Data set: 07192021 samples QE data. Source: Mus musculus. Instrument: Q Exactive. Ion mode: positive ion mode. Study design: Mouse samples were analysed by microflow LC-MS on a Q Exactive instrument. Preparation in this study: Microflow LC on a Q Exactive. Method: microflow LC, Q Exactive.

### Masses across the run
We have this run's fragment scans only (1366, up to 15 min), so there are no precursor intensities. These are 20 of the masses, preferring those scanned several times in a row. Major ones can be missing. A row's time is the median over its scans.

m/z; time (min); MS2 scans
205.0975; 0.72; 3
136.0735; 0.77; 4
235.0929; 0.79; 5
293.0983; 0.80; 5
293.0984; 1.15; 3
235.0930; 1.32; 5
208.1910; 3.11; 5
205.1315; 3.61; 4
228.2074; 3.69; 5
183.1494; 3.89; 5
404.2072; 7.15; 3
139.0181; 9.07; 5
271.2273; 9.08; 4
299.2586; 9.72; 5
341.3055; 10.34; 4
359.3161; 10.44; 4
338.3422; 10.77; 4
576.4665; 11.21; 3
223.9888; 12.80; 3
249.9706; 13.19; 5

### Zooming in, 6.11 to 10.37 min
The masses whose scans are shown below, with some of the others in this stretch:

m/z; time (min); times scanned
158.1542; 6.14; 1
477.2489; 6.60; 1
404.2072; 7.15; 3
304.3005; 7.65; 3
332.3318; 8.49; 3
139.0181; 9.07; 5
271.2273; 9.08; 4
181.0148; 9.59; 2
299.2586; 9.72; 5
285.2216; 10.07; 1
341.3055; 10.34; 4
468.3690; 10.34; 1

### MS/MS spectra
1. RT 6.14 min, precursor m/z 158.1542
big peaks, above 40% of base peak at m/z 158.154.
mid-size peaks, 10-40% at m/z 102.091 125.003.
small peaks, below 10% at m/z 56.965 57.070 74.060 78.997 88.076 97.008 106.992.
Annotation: Peaks explained: 102.091 C5H12NO+, 88.076 C4H10NO+, 74.060 C3H8NO+, 57.070 C4H9+. Composition C9H20NO+; not identified further. Confidence 1.00.

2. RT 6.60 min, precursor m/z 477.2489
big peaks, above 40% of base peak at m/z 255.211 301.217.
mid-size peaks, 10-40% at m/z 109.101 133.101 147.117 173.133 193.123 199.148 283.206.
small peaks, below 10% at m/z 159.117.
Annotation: Assigned product ions: 301.217 C20H29O2+, 255.211 C19H27+, 193.123 C12H17O2+, 173.133 C13H17+, 147.117 C11H15+, 109.101 C8H13+. Composition C26H37O8+; not identified further. Confidence 0.96.

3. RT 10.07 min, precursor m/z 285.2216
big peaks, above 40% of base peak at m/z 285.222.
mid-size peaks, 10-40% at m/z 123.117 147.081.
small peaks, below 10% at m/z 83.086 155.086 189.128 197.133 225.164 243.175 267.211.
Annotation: Fragments: 147.081 C10H11O+, 123.117 C9H15+. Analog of Sugiol (CC(C)c1cc2c(cc1O)C1(C)CCCC(C)(C)C1CC2=O); mass difference -15.9949, -O. (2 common, 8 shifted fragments) That gives C20H28O ([M+H]+). Likely change: one oxygen fewer (a deoxy form). The link is tentative.

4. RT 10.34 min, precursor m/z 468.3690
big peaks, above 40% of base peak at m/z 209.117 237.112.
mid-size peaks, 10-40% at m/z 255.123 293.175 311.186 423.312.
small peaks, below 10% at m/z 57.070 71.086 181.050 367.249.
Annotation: Fragment formulas: 255.123 C13H19O5+, 237.112 C13H17O4+, 209.117 C12H17O3+. The ion is best explained as C27H50NO5+.

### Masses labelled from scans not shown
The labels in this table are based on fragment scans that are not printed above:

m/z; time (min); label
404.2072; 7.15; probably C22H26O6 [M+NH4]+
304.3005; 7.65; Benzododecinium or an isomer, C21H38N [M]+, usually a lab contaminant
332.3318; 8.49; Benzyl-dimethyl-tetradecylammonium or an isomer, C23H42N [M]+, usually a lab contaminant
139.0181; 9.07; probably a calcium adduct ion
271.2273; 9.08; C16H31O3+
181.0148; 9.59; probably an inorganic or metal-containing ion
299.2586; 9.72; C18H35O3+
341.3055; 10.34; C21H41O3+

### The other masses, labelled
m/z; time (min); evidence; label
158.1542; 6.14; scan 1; C9H20NO+
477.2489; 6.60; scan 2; C26H37O8+
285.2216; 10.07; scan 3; probably C20H28O [M+H]+
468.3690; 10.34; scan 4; C27H50NO5+